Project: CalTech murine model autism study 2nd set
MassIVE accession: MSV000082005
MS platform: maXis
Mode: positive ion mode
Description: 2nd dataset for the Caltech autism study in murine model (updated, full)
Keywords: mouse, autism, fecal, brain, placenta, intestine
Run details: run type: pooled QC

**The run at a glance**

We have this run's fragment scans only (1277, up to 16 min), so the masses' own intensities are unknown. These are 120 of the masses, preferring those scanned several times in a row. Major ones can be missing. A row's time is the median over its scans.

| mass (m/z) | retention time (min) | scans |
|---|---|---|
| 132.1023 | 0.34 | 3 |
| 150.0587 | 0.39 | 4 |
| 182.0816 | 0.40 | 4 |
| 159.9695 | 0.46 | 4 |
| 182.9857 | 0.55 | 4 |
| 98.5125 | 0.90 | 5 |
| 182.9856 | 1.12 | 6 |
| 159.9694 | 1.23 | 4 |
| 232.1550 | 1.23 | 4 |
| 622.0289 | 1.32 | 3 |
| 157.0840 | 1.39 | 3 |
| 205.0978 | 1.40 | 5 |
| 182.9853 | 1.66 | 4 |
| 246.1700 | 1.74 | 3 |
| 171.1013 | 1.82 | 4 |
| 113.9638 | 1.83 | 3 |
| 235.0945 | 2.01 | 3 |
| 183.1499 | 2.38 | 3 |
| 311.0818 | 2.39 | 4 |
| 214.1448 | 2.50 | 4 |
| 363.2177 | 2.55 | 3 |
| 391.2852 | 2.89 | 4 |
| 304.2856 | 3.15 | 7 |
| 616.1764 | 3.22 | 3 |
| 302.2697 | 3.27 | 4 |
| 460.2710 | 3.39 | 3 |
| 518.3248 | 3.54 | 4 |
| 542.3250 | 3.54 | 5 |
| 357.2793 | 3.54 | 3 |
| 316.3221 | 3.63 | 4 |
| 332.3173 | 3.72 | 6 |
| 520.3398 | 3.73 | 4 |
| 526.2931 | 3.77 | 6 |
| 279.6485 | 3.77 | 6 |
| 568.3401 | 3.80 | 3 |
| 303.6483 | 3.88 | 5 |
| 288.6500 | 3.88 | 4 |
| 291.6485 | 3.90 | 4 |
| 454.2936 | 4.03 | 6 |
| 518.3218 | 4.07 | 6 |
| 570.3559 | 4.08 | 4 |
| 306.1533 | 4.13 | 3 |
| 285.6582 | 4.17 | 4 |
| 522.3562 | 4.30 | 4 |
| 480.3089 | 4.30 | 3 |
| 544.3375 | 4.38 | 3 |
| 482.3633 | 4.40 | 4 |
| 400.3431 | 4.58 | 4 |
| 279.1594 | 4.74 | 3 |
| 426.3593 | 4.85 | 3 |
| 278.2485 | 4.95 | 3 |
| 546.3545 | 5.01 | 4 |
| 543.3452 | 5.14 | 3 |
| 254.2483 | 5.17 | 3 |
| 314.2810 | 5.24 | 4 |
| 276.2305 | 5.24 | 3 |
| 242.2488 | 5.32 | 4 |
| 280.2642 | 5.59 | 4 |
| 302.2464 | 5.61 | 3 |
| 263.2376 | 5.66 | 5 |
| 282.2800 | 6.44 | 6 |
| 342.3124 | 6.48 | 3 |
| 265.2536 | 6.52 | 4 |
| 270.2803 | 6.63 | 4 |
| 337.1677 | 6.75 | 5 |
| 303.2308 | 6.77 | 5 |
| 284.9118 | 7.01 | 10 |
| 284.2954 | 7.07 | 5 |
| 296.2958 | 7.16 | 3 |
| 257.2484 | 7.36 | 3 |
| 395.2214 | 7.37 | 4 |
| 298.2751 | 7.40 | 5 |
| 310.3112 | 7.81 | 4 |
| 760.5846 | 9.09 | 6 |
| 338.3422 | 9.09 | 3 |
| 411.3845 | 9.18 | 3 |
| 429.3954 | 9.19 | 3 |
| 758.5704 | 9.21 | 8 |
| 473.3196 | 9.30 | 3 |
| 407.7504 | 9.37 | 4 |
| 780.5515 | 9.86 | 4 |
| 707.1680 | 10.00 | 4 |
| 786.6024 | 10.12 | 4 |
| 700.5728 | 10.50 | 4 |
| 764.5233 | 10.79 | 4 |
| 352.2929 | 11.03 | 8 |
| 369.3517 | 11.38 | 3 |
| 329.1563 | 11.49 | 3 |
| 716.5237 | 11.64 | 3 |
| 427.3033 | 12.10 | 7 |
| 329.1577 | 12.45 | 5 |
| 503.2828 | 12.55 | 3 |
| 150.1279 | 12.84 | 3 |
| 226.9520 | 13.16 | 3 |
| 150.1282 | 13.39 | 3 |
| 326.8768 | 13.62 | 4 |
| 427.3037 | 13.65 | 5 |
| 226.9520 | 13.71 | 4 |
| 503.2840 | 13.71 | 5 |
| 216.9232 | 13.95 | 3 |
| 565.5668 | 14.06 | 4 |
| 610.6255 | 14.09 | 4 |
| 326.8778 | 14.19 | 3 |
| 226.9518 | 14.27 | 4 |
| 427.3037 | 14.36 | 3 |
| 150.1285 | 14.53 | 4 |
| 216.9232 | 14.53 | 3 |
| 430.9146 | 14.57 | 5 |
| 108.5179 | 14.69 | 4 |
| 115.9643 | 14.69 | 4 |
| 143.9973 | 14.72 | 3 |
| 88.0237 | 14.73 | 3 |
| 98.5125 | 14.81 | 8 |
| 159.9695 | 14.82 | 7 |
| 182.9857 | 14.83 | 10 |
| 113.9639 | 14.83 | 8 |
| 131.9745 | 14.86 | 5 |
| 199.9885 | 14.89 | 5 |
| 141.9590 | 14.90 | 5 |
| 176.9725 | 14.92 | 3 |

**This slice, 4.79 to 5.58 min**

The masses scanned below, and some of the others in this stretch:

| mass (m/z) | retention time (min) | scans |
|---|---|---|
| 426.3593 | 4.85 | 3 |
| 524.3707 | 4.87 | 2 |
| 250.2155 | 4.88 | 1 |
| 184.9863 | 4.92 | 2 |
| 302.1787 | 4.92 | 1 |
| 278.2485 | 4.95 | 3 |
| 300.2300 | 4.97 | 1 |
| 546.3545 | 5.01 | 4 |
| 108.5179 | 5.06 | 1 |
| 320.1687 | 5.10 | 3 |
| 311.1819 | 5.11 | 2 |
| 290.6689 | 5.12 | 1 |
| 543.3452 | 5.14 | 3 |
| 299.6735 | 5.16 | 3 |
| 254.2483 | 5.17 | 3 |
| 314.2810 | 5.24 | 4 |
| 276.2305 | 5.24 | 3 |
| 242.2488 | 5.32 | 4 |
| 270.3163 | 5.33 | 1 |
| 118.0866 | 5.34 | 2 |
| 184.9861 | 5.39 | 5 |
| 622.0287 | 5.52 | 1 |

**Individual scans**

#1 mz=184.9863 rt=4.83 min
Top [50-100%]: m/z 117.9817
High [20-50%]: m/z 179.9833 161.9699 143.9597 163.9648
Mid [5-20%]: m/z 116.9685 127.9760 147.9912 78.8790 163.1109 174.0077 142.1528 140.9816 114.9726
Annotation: Reads as inorganic or metal-containing ion. Confidence 0.80.

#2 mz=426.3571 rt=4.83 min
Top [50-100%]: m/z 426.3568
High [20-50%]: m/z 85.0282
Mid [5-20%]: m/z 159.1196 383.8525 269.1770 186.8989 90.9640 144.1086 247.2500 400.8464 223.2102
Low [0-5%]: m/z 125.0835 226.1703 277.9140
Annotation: Best ion formula, uncertain: C25H48NO4+. This scan alone may not settle the call.

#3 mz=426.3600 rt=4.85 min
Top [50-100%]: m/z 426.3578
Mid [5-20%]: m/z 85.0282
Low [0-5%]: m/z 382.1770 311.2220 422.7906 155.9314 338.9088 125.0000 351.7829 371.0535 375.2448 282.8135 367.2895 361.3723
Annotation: Best ion formula, uncertain: C25H48NO4+. This scan alone may not settle the call.

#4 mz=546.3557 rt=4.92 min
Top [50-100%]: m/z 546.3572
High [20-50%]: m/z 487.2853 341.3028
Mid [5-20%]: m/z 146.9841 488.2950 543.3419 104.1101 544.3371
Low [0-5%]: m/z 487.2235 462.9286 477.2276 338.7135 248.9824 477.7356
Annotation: Composition C26H54NNaO7P+; not identified further. Another ion of the same compound would help confirm this.

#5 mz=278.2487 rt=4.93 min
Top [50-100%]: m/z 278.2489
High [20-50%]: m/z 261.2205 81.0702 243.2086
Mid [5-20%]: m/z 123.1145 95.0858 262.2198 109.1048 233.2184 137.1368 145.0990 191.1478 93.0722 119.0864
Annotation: Composition C18H32NO+; not identified further.

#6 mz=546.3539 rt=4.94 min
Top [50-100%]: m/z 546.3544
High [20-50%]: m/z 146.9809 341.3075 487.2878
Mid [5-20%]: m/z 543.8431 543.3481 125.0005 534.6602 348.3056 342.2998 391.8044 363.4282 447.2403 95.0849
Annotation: Tentatively the lipid LPC 18:0 or its isomer PC O-18:0 (C26H54NO7P, [M+Na]+).

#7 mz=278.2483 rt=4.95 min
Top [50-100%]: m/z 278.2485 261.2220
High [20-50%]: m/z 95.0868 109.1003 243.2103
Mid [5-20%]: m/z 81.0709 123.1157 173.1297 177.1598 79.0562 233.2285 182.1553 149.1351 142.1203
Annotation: Tentatively the lipid FA 18:3 amide (C18H31NO, [M+H]+). Confidence 0.53.
Fragment ions:
- 278.2485 C18H32NO+ precursor
- 261.2220 C18H29O+ loss of NH3
- 243.2103 C18H27+ loss of H2O + NH3
- 233.2285 C17H29+ loss of CH3NO
- 182.1553 C11H20NO+ loss of C7H12
- 109.1003 C8H13+ loss of C10H19NO
- 95.0868 C7H11+ loss of C11H21NO
- 81.0709 C6H9+ loss of C12H23NO

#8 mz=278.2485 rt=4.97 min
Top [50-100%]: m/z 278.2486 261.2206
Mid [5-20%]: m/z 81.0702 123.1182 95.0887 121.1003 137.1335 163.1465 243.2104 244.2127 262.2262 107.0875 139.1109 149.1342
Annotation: Tentatively the lipid FA 18:3 amide (C18H31NO, [M+H]+). Confidence 0.52.
Fragment ions:
- 278.2486 C18H32NO+ precursor
- 261.2206 C18H29O+ loss of NH3
- 243.2104 C18H27+ loss of H2O + NH3
- 139.1109 C9H15O+ loss of C9H17N
- 137.1335 C10H17+ loss of C8H15NO
- 123.1182 C9H15+ loss of C9H17NO
- 121.1003 C9H13+ loss of C9H19NO
- 81.0702 C6H9+ loss of C12H23NO

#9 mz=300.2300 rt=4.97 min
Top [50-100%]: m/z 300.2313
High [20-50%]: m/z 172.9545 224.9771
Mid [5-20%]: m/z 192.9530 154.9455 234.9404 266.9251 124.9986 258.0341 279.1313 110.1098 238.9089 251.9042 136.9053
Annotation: Elutes with scan 7, and the two masses fit one molecule, C18H31NO, as [M+H]+ there and [M+Na]+ here. That would make the ion C18H31NNaO+.

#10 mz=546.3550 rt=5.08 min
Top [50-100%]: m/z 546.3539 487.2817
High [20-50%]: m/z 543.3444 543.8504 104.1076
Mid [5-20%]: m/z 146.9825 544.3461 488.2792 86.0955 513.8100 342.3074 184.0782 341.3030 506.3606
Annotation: Likely the lipid LPC 18:0 (C26H54NO7P, [M+Na]+). Confidence 0.84.
Fragment ions:
- 546.3539 C26H54NNaO7P+ precursor
- 488.2792 C22H44NNaO7P+ loss of C4H10
- 487.2817 C23H45NaO7P+ loss of C3H9N
- 341.3030 C21H41O3+
- 146.9825 C2H5NaO4P+
- 104.1076 C5H14NO+
- 86.0955 C5H12N+

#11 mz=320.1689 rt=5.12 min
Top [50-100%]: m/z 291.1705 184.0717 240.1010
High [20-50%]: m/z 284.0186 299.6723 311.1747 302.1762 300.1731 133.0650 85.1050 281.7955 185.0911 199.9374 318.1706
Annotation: Unassigned.

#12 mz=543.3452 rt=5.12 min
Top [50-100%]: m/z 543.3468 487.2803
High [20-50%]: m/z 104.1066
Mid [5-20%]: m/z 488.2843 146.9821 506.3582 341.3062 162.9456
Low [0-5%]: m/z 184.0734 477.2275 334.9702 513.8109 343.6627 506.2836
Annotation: Losses from the precursor: C4H8 to 487.2803.

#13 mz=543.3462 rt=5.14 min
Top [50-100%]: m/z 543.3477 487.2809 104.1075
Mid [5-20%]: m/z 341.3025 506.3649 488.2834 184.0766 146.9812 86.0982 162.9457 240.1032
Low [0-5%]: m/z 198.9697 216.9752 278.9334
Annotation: Losses from the precursor: C4H8 to 487.2809.

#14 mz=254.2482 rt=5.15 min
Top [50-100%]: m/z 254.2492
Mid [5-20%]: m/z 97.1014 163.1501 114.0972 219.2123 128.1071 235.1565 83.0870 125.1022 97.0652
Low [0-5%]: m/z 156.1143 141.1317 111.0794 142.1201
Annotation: Ion C16H32NO+, likely [M+H]+ of C16H31NO; structure open.

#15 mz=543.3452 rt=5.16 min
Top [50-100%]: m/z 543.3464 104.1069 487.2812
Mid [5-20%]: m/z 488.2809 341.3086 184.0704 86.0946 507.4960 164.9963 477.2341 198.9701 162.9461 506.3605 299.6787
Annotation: Losses from the precursor: C4H8 to 487.2812.

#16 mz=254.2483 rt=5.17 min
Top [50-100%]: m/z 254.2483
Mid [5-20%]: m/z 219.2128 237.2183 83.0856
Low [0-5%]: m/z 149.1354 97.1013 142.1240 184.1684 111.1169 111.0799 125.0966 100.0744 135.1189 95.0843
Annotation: Tentatively the lipid FA 16:1 amide (C16H31NO, [M+H]+). Confidence 0.55.
Fragment ions:
- 254.2483 C16H32NO+ precursor
- 219.2128 C16H27+ loss of H2O + NH3
- 142.1240 C8H16NO+ loss of C8H16
- 125.0966 C8H13O+ loss of C8H19N
- 111.1169 C8H15+ loss of C8H17NO
- 111.0799 C7H11O+ loss of C9H21N
- 97.1013 C7H13+ loss of C9H19NO
- 83.0856 C6H11+ loss of C10H21NO

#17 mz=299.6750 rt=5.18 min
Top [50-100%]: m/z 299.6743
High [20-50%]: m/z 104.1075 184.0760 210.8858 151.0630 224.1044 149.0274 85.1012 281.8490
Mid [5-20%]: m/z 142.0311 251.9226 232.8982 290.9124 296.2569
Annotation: Unknown.

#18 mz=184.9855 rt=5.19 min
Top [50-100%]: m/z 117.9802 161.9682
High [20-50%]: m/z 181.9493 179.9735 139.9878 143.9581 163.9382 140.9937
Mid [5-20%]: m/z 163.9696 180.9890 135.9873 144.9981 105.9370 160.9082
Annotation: Reads as inorganic or metal-containing ion. This scan alone may not settle the call. Confidence 0.78.

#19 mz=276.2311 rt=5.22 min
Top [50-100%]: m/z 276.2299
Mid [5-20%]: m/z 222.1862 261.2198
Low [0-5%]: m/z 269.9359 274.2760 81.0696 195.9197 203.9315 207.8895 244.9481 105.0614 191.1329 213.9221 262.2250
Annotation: Comes out with scan 16, and together they fit one molecule, C16H31NO, as [M+H]+ there and [M+Na]+ here. So this ion is probably C16H31NNaO+.

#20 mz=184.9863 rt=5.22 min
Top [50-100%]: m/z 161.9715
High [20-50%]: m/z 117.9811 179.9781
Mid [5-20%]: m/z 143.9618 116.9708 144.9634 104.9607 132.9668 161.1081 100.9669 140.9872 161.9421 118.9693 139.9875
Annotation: Reads as inorganic or metal-containing ion. Confidence 0.80.

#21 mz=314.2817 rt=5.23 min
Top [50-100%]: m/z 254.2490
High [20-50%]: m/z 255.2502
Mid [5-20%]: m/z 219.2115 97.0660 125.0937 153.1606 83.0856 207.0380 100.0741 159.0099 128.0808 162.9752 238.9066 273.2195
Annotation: Unknown.

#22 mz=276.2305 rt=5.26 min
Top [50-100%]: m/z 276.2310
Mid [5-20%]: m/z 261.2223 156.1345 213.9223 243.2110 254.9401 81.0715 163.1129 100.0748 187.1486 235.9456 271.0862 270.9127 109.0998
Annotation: Appears at about the same time as scan 16, and the two masses fit one molecule, C16H31NO, as [M+H]+ there and [M+Na]+ here. That would make the ion C16H31NNaO+.

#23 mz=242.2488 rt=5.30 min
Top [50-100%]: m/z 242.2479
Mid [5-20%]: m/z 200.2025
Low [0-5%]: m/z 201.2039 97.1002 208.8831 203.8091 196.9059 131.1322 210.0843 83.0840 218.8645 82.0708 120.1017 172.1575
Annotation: Ion C15H32NO+, likely [M+H]+ of C15H31NO; structure open. Confidence 0.84.
Possible structures for C15H31NO [M+H]+ (probability):
- N-propyldodecanamide, CCCCCCCCCCCC(=O)NCCC: 0.21
- something else: 0.79
Fragment ions:
- 242.2479 C15H32NO+ precursor
- 200.2025 C12H26NO+ loss of C3H6
- 97.1002 C7H13+ loss of C8H19NO

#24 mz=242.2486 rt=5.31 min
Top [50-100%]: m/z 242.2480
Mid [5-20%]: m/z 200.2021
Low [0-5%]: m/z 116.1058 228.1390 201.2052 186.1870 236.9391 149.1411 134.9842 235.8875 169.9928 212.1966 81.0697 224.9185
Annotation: Composition C15H32NO+; not identified further.

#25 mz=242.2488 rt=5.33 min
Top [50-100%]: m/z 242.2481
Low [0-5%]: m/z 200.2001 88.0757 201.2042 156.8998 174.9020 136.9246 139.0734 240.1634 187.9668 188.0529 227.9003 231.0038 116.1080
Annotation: Best ion formula, uncertain: C15H32NO+.

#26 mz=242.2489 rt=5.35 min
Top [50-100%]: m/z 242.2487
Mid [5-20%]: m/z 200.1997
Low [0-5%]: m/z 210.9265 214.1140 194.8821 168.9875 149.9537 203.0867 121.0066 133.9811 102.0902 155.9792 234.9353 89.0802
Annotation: Best ion formula, uncertain: C15H32NO+. This scan alone may not settle the call.

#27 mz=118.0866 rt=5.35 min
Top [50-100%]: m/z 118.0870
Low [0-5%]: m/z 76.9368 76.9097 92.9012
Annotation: Composition C5H12NO2+; not identified further.

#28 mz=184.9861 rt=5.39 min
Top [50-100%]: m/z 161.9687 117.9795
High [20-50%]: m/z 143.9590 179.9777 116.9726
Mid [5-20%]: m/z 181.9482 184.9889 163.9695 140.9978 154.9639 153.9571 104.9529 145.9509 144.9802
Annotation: Reads as inorganic or metal-containing ion. Confidence 0.80.

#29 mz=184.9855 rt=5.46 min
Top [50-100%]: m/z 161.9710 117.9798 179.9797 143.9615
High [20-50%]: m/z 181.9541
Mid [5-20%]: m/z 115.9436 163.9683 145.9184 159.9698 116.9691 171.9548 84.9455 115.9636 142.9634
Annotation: Reads as inorganic or metal-containing ion. Confidence 0.80.

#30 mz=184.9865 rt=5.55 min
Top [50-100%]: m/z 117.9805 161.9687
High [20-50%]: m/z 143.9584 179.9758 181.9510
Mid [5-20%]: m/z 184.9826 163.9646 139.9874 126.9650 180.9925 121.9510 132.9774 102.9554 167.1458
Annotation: Reads as inorganic or metal-containing ion. Confidence 0.80.

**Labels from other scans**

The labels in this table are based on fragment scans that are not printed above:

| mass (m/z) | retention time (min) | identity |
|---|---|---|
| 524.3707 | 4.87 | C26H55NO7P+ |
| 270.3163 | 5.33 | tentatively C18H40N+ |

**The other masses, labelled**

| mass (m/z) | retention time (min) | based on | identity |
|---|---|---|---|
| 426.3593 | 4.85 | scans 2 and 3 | tentatively C25H48NO4+ |
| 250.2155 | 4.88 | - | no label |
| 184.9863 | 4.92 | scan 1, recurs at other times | probably an inorganic or metal-containing ion (perhaps background, or a peak's tail) |
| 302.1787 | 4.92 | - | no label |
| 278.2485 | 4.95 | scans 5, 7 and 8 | tentatively FA 18:3 amide, C18H31NO [M+H]+ |
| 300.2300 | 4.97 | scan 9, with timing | probably [M+Na]+ of the molecule that gives 278.2485 (tentatively FA 18:3 amide) |
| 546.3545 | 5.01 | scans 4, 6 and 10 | likely LPC 18:0, C26H54NO7P [M+Na]+ |
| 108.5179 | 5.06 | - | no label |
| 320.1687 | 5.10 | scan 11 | no label |
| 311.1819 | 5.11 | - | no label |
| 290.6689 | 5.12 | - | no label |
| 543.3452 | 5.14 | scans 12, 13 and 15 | no label |
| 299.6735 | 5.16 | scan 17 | no label |
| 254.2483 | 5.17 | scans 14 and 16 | tentatively FA 16:1 amide, C16H31NO [M+H]+, usually a lab contaminant |
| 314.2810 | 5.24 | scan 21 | no label |
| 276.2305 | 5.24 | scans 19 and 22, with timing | probably [M+Na]+ of the molecule that gives 254.2483 (tentatively FA 16:1 amide), usually a lab contaminant |
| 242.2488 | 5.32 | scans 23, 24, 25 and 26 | probably C15H31NO [M+H]+ |
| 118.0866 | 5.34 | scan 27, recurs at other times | probably C5H12NO2+ (perhaps background, or a peak's tail) |
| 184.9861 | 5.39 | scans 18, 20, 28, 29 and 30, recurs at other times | probably an inorganic or metal-containing ion (perhaps background, or a peak's tail) |
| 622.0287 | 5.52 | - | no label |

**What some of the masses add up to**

- At 4.95 min, 2 masses probably come from one molecule, tentatively FA 18:3 amide (C18H31NO): 278.2485 [M+H]+ and 300.2300 [M+Na]+.
- At 5.17 min, 2 masses probably come from one molecule, tentatively FA 16:1 amide (C16H31NO), usually a lab contaminant: 254.2483 [M+H]+ and 276.2305 [M+Na]+.